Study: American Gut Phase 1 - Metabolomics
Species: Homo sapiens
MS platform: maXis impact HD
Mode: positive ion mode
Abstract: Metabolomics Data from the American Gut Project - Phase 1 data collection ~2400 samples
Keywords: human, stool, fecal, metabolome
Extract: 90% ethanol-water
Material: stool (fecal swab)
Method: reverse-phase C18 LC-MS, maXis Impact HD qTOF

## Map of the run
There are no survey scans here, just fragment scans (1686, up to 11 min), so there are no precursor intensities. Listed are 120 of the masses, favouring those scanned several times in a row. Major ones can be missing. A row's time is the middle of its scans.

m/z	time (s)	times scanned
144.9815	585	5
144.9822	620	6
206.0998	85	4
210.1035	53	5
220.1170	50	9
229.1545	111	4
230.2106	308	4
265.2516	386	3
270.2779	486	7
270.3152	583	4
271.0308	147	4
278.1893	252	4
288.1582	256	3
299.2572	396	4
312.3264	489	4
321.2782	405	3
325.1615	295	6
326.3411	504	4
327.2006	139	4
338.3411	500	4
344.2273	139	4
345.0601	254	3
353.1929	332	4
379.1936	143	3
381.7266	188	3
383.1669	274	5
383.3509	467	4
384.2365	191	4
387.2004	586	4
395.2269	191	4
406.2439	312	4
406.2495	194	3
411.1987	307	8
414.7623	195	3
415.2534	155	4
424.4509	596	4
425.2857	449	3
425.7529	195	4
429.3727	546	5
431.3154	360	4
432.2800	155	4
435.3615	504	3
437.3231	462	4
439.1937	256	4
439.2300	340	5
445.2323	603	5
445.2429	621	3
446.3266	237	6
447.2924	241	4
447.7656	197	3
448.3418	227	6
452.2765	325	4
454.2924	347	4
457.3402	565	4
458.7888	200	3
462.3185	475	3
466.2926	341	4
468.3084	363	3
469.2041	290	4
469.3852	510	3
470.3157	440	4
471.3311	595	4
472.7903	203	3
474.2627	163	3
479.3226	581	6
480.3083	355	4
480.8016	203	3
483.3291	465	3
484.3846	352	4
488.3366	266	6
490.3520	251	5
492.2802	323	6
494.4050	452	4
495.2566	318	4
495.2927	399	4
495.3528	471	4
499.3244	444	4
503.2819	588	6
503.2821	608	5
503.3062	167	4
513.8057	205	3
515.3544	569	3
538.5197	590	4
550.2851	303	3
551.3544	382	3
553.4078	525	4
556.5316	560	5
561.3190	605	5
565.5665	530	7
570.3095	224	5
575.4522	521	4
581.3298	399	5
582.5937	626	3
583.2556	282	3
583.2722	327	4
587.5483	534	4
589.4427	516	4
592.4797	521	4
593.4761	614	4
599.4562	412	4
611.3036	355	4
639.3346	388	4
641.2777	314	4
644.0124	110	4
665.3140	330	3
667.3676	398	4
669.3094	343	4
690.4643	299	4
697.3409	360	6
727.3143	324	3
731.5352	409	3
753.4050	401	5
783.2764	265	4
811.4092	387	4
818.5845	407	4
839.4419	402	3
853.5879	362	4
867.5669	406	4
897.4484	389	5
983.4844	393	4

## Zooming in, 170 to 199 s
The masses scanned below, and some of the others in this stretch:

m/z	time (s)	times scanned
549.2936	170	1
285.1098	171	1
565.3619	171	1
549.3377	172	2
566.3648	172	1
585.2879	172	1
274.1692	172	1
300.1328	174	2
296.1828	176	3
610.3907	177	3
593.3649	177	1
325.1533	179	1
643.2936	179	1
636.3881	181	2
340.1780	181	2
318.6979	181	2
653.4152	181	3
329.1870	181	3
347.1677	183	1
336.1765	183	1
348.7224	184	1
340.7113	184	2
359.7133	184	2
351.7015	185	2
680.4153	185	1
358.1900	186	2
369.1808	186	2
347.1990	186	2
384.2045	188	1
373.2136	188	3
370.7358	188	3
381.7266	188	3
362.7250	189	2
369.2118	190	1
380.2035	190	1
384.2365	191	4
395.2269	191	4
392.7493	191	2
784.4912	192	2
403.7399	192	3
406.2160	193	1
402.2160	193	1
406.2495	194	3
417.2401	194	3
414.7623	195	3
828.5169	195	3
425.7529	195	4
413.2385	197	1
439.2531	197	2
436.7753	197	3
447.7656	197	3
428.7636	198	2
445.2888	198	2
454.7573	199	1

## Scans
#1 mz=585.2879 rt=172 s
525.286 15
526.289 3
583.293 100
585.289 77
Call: Ion formula probably C24H50KO13+. A better scan would help confirm this.

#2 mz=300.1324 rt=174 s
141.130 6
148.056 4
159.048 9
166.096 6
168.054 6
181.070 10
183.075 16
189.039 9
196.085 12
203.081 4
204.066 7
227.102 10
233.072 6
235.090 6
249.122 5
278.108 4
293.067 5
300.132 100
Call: Ion formula probably C11H19ClN7O+. A better scan would help confirm this.

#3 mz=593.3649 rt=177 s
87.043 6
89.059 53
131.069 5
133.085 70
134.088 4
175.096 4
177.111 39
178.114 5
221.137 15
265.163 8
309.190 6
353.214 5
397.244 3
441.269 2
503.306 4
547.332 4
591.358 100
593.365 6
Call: Small ions: 89.059 C4H9O2+, 87.043 C4H7O2+.

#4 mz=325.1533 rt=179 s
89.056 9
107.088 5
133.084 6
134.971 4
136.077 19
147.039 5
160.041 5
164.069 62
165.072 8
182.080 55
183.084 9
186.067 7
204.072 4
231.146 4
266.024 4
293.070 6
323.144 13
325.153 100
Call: Ion formula probably C19H21N2O3+. A better scan would help confirm this.

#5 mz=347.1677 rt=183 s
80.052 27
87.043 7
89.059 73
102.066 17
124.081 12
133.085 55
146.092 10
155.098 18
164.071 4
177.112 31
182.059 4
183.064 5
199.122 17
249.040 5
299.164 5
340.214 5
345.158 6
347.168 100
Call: Ion formula probably C14H28NaO8+. Another ion of the same compound would help confirm this. (p = 0.69).
Peak assignments:
- 89.059: C4H9O2+
- 133.085: C6H13O3+
- 177.112: C8H17O4+ (loss of C6H11NaO4)
- 183.064: C9H11O4+
- 347.168: C14H28NaO8+ (precursor)

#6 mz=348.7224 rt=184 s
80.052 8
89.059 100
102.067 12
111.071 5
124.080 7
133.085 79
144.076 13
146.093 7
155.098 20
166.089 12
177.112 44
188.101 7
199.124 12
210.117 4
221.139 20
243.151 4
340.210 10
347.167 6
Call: Small ions: 144.076 C5H10N3O2+, 89.059 C4H9O2+.

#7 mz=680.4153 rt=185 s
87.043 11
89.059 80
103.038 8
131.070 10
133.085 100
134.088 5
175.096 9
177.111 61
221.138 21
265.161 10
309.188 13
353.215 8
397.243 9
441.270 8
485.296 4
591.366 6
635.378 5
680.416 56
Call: Tentatively HO-PEG15-OH, OCCOCCOCCOCCOCCOCCOCCOCCOCCOCCOCCOCCOCCOCCOCCO (C30H62O16, [M+H]+). The selected precursor is its M+1 isotope peak. (p = 0.67)

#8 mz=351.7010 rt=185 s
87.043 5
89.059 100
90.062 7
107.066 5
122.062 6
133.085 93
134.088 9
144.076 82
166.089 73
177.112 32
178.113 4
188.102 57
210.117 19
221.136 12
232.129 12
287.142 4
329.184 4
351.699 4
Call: Small ions: 144.076 C5H10N3O2+, 89.059 C4H9O2+.

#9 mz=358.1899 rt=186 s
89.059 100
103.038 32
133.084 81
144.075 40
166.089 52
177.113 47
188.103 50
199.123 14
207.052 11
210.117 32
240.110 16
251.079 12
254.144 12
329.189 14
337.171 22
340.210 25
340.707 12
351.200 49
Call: Small ions: 103.038 C4H7O3+, 89.059 C4H9O2+.

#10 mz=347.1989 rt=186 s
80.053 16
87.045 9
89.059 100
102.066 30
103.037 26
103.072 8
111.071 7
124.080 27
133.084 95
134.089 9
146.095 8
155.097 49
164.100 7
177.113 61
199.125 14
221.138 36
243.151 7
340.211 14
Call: Reads as magnesium adduct ion (MgC18H31N2OS+). (p = 0.64)

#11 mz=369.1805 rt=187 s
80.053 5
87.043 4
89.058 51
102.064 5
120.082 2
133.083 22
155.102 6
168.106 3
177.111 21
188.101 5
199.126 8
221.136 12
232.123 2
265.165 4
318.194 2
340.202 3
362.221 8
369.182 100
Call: Ion formula probably C21H25N2O4+. A better scan would help confirm this.

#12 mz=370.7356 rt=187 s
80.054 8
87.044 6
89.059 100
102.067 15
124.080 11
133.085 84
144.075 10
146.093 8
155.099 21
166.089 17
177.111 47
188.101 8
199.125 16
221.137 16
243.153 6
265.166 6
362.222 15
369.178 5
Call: Small ions: 144.075 C5H10N3O2+, 89.059 C4H9O2+, 87.044 C4H7O2+.

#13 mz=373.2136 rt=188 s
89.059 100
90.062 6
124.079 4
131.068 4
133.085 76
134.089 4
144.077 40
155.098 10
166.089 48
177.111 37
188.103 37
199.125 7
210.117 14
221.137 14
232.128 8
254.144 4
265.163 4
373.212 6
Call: Reads as magnesium adduct ion (MgC11H33N4O8+). (p = 0.58)

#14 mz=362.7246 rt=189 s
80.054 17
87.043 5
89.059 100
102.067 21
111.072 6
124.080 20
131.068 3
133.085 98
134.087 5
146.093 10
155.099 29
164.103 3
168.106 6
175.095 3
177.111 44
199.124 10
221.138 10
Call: Small ions: 89.059 C4H9O2+, 87.043 C4H7O2+.

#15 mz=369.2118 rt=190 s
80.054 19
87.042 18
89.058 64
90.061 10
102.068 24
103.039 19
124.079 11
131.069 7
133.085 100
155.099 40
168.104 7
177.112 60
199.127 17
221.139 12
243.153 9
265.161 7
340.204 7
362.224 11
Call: Reads as magnesium adduct ion (MgC15H36NO5Cl+). (p = 0.52)

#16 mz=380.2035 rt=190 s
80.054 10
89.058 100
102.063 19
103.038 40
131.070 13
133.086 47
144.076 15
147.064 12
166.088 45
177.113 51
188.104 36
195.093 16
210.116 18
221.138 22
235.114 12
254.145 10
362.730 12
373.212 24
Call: Reads as magnesium adduct ion (MgC17H30N3O5+). (p = 0.62)

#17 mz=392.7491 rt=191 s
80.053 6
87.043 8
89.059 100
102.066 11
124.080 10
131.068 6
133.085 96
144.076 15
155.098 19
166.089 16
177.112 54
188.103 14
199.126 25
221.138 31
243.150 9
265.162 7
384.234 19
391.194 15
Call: Small ions: 144.076 C5H10N3O2+, 89.059 C4H9O2+.

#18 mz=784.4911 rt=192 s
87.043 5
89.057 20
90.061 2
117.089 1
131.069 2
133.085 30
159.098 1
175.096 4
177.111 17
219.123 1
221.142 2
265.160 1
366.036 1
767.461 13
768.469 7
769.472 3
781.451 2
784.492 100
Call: [M+NH4]+ of C34H70O18, probably HO-PEG17-OH, OCCOCCOCCOCCOCCOCCOCCOCCOCCOCCOCCOCCOCCOCCOCCOCCOCCO. (p = 0.79). Likely class: Organooxygen compounds.
Structure candidates for C34H70O18 [M+NH4]+, most likely first:
- HO-PEG17-OH, OCCOCCOCCOCCOCCOCCOCCOCCOCCOCCOCCOCCOCCOCCOCCOCCOCCO (79%)
- other (21%)
Peak assignments:
- 87.043: C4H7O2+
- 133.085: C6H13O3+ (piece *CCOCCOCCO)
- 175.096: C8H15O4+
- 177.111: C8H17O4+ (piece *CCOCCOCCOCCO)
- 219.123: C10H19O5+
- 767.461: C34H71O18+ (loss of NH3)
- 784.492: C34H74NO18+ (precursor)

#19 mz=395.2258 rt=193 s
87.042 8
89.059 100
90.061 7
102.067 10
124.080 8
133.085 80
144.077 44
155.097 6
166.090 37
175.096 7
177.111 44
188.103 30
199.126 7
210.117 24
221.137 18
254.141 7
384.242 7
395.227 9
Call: Small ions: 89.059 C4H9O2+.

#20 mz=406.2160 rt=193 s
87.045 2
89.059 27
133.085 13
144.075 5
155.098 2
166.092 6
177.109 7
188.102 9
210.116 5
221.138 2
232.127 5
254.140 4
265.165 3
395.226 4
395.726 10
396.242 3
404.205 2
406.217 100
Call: Small ions: 89.059 C4H9O2+, 87.045 C4H7O2+.

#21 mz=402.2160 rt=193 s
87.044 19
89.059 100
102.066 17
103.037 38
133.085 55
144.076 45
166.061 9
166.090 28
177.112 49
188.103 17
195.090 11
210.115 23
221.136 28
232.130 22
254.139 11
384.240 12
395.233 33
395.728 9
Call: Reads as magnesium adduct ion (MgC12H34N4O9+). (p = 0.68)

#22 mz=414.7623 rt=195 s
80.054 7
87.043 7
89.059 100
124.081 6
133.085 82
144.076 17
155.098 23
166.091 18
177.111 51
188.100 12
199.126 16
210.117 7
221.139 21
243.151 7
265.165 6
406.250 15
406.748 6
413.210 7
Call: Small ions: 144.076 C5H10N3O2+, 89.059 C4H9O2+.

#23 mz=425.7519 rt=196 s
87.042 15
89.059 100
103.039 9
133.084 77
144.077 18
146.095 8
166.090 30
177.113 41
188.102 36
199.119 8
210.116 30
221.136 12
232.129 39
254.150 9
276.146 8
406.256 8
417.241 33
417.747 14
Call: Small ions: 103.039 C4H7O3+, 89.059 C4H9O2+.

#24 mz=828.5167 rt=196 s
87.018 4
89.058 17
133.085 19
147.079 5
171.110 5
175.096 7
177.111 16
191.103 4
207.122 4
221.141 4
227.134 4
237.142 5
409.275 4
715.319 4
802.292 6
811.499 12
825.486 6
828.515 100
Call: Ion formula probably C36H78NO19+. A better scan would help confirm this.

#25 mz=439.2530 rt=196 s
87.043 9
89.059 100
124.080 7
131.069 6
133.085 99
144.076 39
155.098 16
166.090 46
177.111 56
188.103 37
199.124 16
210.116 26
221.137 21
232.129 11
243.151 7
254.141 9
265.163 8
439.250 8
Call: Ion formula probably C20H39O10+. Another ion of the same compound would help confirm this. (p = 0.61).
Peak assignments:
- 89.059: C4H9O2+
- 131.069: C6H11O3+
- 133.085: C6H13O3+
- 177.111: C8H17O4+
- 221.137: C10H21O5+
- 265.163: C12H25O6+ (loss of C8H14O4)
- 439.250: C20H39O10+ (precursor)

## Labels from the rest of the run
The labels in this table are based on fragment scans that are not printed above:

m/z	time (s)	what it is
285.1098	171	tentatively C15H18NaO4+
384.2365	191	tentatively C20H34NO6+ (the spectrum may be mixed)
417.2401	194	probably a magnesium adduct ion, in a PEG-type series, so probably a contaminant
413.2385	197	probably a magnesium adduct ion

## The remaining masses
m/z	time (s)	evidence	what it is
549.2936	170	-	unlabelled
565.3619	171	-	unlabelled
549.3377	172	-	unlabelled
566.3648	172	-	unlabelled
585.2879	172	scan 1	tentatively C24H50KO13+
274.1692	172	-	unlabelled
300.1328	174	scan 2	tentatively C11H19ClN7O+
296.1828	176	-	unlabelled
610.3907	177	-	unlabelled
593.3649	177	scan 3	unlabelled
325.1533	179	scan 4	tentatively C19H21N2O3+
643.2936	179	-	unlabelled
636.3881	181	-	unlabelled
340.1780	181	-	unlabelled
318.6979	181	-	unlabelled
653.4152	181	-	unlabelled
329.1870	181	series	probably a PEG-type polymer or detergent, one of a series with steps of C2H4O
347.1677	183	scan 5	tentatively C14H28NaO8+
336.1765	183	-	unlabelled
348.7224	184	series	probably a PEG-type polymer or detergent, one of a series with steps of C2H4O
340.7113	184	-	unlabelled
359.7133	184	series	probably a PEG-type polymer or detergent, one of a series with steps of C2H4O
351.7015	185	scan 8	unlabelled
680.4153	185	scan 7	perhaps an isotope peak of C30H63O16+
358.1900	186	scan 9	unlabelled
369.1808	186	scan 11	tentatively C21H25N2O4+
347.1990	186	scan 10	probably a magnesium adduct ion
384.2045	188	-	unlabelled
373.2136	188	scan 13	probably a magnesium adduct ion, in a PEG-type series, so probably a contaminant
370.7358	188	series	probably a PEG-type polymer or detergent, one of a series with steps of C2H4O
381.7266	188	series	probably a PEG-type polymer or detergent, one of a series with steps of C2H4O
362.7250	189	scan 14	unlabelled
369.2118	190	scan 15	probably a magnesium adduct ion
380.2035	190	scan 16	probably a magnesium adduct ion
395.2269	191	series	probably a PEG-type polymer or detergent, one of a series with steps of C2H4O
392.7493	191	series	probably a PEG-type polymer or detergent, one of a series with steps of C2H4O
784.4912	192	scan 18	likely HO-PEG17-OH, C34H70O18 [M+NH4]+, usually a lab contaminant
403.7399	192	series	probably a PEG-type polymer or detergent, one of a series with steps of C2H4O
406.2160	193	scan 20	unlabelled
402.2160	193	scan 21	probably a magnesium adduct ion
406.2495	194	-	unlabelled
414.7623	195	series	probably a PEG-type polymer or detergent, one of a series with steps of C2H4O
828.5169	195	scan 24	tentatively C36H78NO19+
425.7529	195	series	probably a PEG-type polymer or detergent, one of a series with steps of C2H4O
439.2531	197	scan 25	tentatively C20H39O10+, in a PEG-type series, so probably a contaminant
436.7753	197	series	probably a PEG-type polymer or detergent, one of a series with steps of C2H4O
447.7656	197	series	probably a PEG-type polymer or detergent, one of a series with steps of C2H4O
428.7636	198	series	probably a PEG-type polymer or detergent, one of a series with steps of C2H4O
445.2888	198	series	probably a PEG-type polymer or detergent, one of a series with steps of C2H4O
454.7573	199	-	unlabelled